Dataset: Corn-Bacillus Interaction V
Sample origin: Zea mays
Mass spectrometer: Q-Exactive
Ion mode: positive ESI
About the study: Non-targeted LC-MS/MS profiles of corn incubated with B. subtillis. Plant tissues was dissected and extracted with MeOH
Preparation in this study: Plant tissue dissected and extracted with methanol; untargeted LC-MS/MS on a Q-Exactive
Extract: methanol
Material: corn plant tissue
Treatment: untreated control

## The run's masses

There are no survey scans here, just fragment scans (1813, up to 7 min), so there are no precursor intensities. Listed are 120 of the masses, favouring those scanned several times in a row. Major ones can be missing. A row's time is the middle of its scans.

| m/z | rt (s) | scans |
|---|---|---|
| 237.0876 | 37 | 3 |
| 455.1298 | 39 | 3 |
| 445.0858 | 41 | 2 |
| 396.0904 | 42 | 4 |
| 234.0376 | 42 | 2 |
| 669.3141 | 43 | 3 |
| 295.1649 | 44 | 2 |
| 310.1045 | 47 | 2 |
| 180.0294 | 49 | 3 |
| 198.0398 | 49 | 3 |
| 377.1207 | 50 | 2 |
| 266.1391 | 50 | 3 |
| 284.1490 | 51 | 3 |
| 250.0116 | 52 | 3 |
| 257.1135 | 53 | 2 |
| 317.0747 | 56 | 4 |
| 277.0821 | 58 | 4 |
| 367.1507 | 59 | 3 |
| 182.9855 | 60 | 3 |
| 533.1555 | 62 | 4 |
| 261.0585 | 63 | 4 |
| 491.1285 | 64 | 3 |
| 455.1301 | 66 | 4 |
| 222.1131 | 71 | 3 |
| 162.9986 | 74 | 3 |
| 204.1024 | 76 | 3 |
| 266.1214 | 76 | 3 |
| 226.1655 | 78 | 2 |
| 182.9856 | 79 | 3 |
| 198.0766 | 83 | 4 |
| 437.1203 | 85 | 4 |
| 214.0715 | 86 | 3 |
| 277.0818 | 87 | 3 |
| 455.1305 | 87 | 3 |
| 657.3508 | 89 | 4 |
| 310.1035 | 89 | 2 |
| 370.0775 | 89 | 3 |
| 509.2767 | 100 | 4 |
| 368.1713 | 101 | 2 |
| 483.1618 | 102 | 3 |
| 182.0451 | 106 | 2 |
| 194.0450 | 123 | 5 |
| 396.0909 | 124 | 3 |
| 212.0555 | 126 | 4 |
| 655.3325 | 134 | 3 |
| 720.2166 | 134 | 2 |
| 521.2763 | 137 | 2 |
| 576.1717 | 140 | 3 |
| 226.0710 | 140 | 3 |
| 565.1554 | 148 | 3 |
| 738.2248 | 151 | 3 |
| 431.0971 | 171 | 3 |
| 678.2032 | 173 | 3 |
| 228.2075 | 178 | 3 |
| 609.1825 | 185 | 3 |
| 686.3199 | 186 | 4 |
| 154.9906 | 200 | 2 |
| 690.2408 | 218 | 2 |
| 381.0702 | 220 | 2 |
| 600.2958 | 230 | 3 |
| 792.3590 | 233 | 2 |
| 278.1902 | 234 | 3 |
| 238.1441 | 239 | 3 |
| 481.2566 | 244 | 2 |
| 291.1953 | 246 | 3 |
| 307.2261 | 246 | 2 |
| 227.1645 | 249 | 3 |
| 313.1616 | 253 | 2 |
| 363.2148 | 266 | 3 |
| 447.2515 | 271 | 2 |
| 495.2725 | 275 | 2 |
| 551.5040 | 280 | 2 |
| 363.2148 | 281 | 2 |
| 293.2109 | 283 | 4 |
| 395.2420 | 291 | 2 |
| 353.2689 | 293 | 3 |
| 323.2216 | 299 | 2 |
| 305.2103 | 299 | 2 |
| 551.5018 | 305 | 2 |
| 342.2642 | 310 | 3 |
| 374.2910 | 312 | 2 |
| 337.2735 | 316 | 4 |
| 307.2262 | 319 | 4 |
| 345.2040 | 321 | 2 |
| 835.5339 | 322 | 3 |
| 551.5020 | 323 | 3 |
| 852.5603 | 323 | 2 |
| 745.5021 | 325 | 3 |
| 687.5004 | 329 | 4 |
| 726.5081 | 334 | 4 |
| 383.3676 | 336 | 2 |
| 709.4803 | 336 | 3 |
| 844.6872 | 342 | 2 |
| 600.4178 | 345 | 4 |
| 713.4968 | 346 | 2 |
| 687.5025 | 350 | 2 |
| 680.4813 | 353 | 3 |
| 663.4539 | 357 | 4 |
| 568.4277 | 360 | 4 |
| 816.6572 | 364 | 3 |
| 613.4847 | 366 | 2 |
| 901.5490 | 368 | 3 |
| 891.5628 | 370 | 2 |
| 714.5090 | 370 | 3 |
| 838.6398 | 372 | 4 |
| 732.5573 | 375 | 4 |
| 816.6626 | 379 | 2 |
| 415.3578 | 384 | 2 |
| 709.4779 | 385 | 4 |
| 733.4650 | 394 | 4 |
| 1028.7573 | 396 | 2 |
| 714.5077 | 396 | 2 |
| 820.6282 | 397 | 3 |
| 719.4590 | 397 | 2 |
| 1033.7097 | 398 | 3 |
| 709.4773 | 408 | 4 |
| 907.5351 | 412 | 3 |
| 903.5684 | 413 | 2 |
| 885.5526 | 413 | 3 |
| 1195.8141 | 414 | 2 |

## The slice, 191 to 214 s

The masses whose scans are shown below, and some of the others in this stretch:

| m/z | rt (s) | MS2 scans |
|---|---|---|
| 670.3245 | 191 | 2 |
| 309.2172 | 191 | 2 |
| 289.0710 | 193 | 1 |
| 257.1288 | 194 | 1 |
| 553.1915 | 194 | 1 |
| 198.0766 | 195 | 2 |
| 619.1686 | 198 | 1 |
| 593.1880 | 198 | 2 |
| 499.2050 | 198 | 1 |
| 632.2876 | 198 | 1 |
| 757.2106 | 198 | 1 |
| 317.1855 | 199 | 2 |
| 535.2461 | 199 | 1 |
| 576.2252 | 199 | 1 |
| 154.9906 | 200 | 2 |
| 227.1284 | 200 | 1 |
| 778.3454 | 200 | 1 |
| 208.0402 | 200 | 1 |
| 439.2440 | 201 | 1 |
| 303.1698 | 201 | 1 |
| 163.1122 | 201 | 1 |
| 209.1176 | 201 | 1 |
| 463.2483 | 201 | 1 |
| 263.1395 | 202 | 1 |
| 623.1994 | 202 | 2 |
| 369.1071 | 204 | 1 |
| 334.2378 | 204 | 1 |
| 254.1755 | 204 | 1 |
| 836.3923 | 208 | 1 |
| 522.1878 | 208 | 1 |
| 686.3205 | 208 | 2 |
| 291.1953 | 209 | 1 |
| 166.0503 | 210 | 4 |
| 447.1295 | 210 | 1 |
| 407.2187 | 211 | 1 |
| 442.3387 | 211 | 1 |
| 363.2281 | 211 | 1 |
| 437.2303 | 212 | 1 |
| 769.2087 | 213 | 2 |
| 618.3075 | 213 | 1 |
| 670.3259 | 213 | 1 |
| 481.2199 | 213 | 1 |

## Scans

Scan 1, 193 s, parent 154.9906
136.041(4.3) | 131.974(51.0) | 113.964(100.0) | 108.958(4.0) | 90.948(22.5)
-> Reads as inorganic or metal-containing ion.

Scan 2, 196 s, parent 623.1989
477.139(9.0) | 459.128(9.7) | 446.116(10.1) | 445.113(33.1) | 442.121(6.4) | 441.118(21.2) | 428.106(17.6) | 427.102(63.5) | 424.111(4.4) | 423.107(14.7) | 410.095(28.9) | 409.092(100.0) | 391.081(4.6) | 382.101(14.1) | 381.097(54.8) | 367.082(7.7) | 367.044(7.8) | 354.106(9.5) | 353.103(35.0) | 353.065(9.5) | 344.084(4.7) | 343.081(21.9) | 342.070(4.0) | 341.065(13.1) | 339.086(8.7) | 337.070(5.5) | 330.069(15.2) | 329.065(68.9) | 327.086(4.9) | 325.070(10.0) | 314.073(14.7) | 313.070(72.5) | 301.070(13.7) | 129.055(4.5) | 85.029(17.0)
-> C29H35O15+; most likely C29H34O15 as [M+H]+. No structure assigned. Class: Flavonoids.
Peaks: 85.029: C4H5O2+; 129.055: C6H9O3+; 301.070: C16H13O6+; 313.070: C17H13O6+; 325.070: C18H13O6+; 327.086: C18H15O6+; 329.065: C17H13O7+; 337.070: C19H13O6+; 339.086: C19H15O6+; 341.065: C18H13O7+; 343.081: C18H15O7+; 353.065: C19H13O7+; 353.103: C20H17O6+; 367.082: C20H15O7+; 381.097: C21H17O7+; 427.102: C22H19O9+; 441.118: C23H21O9+; 445.113: C22H21O10+; 459.128: C23H23O10+; 477.139: C23H25O11+

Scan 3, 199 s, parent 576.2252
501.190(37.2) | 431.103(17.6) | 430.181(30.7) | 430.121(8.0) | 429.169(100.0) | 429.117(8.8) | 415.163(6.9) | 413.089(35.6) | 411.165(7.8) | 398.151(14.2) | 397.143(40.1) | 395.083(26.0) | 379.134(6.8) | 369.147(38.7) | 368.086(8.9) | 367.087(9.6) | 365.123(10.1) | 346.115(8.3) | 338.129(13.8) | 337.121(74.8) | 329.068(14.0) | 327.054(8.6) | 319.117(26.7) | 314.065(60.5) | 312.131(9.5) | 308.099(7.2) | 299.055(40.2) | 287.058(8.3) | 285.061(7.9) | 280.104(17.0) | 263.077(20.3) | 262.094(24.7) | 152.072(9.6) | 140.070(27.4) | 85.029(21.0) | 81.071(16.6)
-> Low-mass fragments fit 81.071 C6H9+. Formula: undetermined. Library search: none.

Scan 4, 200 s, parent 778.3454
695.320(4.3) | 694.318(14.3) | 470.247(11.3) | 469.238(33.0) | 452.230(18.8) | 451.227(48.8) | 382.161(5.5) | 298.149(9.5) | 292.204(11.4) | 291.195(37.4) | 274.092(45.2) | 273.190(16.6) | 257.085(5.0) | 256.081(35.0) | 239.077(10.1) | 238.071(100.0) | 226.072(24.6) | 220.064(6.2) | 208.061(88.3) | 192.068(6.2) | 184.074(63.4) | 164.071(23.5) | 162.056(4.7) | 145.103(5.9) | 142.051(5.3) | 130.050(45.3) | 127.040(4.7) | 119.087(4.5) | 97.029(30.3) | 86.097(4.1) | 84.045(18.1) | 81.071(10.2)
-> Low-mass fragments fit 130.050 C5H8NO3+, 97.029 C5H5O2+, 84.045 C4H6NO+, 81.071 C6H9+. Commonly read as 84.045 (glutamate or glutamine fragment), though other structures fit. Formula: undetermined. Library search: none.

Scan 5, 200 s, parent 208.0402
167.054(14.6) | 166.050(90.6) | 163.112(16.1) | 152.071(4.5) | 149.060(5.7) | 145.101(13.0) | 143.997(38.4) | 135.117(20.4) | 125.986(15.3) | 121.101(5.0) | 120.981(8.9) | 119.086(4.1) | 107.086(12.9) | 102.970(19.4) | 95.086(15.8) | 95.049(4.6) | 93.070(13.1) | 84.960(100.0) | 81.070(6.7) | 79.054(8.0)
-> Likely calcium adduct ion: CaC7H10N3O2+. This scan alone may not settle the call.

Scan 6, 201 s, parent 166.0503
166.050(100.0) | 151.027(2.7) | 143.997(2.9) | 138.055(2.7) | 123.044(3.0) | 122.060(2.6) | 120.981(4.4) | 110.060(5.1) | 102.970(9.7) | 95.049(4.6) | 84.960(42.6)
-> Likely calcium adduct ion: CaC2H12N3O3+.

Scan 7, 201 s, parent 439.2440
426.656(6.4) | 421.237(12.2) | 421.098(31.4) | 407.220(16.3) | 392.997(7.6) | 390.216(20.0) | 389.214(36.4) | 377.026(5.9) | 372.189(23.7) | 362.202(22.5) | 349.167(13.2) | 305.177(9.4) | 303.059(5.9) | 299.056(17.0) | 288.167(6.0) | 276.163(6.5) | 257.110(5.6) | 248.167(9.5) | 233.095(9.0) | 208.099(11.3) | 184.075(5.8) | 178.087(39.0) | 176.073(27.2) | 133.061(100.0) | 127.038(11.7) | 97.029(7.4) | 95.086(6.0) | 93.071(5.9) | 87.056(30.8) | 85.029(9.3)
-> Precursor loses CH4O to 407.220. Low-mass fragments fit 97.029 C5H5O2+, 95.086 C7H11+, 93.071 C7H9+, 85.029 C4H5O2+. Formula: undetermined. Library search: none.

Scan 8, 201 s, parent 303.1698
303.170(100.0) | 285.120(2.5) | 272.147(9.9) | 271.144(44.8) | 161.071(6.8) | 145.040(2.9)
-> Precursor loses CH4O to 271.144. Tentative formulas, best first: C17H23N2O3+, score 0.62. If right, neutral C17H22N2O3, [M+H]+. Under C17H23N2O3+: assigned product ions: 271.144 C16H19N2O2+, 161.071 C9H9N2O+, 145.040 C8H5N2O+. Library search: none.

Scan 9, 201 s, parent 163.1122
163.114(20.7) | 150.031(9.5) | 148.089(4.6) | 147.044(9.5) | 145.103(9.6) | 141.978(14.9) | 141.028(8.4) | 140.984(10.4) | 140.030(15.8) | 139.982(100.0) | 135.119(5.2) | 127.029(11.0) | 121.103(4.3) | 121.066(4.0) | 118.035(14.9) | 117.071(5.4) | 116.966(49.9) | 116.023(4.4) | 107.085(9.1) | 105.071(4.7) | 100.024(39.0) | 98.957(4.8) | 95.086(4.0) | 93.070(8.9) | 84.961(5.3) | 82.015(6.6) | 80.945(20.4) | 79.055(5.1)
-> Best ion formula, uncertain: C11H15O+. Much of the strong signal is not assigned to this ion.

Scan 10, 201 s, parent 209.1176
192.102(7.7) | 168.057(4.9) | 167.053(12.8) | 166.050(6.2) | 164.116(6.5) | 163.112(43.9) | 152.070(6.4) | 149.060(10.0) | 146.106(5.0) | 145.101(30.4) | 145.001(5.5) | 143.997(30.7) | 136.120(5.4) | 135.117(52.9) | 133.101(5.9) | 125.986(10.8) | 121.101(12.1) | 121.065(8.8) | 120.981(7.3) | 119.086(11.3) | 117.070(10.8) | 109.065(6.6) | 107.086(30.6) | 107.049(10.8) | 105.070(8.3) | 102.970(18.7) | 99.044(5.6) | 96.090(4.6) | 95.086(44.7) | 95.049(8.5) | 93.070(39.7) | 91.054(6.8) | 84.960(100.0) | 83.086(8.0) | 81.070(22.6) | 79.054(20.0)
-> Composition C12H17O3+; not identified further.
Peaks: 79.054: C6H7+; 81.070: C6H9+; 83.086: C6H11+; 91.054: C7H7+; 93.070: C7H9+; 95.049: C6H7O+; 95.086: C7H11+; 99.044: C5H7O2+; 105.070: C8H9+; 107.049: C7H7O+; 107.086: C8H11+; 109.065: C7H9O+; 117.070: C9H9+ (loss of C3H8O3); 119.086: C9H11+ (loss of C3H6O3); 121.065: C8H9O+ (loss of C4H8O2); 121.101: C9H13+ (loss of C3H4O3); 133.101: C10H13+ (loss of C2H4O3); 135.117: C10H15+ (loss of C2H2O3); 145.101: C11H13+ (loss of CH2O2 + H2O); 149.060: C9H9O2+ (loss of C3H8O); 163.112: C11H15O+ (loss of CH2O2)

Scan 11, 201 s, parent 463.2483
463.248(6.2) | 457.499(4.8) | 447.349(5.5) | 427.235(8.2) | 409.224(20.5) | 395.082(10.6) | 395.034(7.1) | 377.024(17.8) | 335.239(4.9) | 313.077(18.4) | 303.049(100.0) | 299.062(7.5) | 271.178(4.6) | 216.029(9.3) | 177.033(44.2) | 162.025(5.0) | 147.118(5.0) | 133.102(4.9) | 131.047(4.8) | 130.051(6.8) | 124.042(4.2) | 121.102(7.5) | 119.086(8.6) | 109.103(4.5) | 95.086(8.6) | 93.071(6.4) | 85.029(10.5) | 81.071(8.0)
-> Low-mass fragments fit 119.086 C9H11+, 95.086 C7H11+, 93.071 C7H9+, 85.029 C4H5O2+, 81.071 C6H9+. Formula: undetermined. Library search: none.

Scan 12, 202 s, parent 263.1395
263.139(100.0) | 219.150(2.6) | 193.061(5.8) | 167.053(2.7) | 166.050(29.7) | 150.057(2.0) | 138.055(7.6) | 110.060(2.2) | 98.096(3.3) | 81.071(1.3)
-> Composition C14H19N2O3+; not identified further. Class: Benzodiazepines.
Peaks: 81.071: C6H9+; 98.096: C6H12N+; 110.060: C6H8NO+; 138.055: C7H8NO2+; 166.050: C8H8NO3+ (loss of C6H11N); 193.061: C9H9N2O3+ (loss of C5H10); 219.150: C13H19N2O+ (loss of CO2); 263.139: C14H19N2O3+ (precursor)

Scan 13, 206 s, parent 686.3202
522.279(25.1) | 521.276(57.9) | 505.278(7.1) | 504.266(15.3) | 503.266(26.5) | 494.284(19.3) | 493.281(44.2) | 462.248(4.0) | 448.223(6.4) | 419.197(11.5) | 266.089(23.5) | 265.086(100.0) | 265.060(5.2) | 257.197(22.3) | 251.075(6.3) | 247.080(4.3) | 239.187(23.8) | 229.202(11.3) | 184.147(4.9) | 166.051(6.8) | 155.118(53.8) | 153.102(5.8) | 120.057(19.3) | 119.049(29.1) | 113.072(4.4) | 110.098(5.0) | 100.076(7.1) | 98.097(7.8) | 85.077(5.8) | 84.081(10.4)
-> Low-mass fragments fit 155.118 C8H15N2O+, 100.076 C5H10NO+, 98.097 C6H12N+, 85.077 C4H9N2+, 84.081 C5H10N+. Tentative formulas, best first: C38H48N5O3S2+, score 0.14. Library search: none.

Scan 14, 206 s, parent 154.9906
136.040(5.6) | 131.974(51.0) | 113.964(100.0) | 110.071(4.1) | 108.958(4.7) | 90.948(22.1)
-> Reads as inorganic or metal-containing ion.

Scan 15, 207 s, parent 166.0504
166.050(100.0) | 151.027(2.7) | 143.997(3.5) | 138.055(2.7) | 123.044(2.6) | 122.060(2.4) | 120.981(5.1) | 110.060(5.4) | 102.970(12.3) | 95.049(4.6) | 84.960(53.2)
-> Likely calcium adduct ion: CaC2H12N3O3+.

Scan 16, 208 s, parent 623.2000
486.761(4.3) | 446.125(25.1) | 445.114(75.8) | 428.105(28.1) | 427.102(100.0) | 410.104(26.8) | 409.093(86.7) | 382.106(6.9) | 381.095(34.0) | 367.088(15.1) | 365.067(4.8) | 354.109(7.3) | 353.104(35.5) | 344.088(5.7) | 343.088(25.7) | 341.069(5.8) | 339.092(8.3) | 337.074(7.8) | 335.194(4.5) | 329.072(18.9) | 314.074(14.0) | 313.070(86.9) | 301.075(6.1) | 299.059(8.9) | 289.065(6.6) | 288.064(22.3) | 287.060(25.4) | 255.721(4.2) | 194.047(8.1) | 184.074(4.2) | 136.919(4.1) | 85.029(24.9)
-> C29H35O15+; most likely C29H34O15 as [M+H]+. No structure assigned.
Peaks: 85.029: C4H5O2+; 287.060: C8H15O11+; 288.064: C15H12O6+•; 313.070: C17H13O6+; 329.072: C10H17O12+; 339.092: C12H19O11+; 343.088: C11H19O12+; 353.104: C20H17O6+; 367.088: C13H19O12+; 381.095: C21H17O7+; 410.104: C15H22O13+•; 427.102: C22H19O9+; 445.114: C22H21O10+

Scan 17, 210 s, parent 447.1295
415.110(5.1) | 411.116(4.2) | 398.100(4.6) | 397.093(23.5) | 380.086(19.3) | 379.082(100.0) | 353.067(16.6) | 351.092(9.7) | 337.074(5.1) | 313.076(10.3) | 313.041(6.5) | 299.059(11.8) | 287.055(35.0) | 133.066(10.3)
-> C22H23O10+; most likely C22H22O10 as [M+H]+. No structure assigned.
Peaks: 287.055: C15H11O6+; 353.067: C19H13O7+; 379.082: C21H15O7+; 397.093: C21H17O8+

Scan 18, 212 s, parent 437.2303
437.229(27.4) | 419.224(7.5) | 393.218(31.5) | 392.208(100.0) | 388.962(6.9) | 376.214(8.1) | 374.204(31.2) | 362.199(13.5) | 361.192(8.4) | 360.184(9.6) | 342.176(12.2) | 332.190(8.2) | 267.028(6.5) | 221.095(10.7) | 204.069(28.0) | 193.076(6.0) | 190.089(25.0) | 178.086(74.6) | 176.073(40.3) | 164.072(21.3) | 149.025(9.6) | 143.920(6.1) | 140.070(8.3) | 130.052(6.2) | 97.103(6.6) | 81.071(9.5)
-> Precursor loses CH3NO to 392.208, C2H5NO2 to 362.199. Low-mass fragments fit 81.071 C6H9+. Formula: undetermined. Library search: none.

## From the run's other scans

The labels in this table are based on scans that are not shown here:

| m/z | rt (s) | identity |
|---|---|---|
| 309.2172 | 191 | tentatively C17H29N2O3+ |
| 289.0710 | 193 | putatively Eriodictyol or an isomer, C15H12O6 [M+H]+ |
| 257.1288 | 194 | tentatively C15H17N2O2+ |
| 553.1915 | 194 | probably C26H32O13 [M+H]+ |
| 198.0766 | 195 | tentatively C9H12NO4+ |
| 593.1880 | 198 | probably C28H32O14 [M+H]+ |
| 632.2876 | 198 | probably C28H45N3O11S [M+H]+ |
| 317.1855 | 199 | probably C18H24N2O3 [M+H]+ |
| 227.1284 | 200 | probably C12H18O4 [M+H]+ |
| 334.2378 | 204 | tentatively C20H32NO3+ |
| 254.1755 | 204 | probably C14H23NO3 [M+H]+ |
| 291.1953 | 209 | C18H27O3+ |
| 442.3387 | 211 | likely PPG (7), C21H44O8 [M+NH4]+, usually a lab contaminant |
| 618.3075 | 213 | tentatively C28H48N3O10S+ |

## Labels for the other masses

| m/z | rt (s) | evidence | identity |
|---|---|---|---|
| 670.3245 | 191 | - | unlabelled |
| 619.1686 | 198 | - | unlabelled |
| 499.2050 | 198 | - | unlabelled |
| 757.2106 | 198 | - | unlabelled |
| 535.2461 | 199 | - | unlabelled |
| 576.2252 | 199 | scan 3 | unlabelled |
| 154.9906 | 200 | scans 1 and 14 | probably an inorganic or metal-containing ion |
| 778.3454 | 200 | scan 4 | unlabelled |
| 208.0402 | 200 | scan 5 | probably a calcium adduct ion |
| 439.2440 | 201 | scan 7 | unlabelled |
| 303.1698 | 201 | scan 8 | unlabelled |
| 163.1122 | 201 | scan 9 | tentatively C11H15O+ (the spectrum may be mixed) |
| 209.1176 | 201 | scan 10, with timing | probably [M+H-H2O]+ of the molecule that gives 227.1284 (C12H18O4) |
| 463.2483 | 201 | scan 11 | unlabelled |
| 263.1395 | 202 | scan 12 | C14H19N2O3+ |
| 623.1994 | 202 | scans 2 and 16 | probably C29H34O15 [M+H]+ |
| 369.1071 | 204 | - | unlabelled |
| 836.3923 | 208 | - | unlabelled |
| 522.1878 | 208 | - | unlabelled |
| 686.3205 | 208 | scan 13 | unlabelled |
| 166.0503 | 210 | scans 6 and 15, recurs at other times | probably a calcium adduct ion (perhaps background, or a peak's tail) |
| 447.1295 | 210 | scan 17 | probably C22H22O10 [M+H]+ |
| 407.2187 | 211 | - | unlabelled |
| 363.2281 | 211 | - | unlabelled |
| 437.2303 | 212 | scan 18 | unlabelled |
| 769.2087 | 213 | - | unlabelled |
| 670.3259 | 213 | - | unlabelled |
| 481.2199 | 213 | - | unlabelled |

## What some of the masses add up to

- At 200 s, 2 masses probably come from one molecule, C12H18O4: 227.1284 [M+H]+ and 209.1176 [M+H-H2O]+.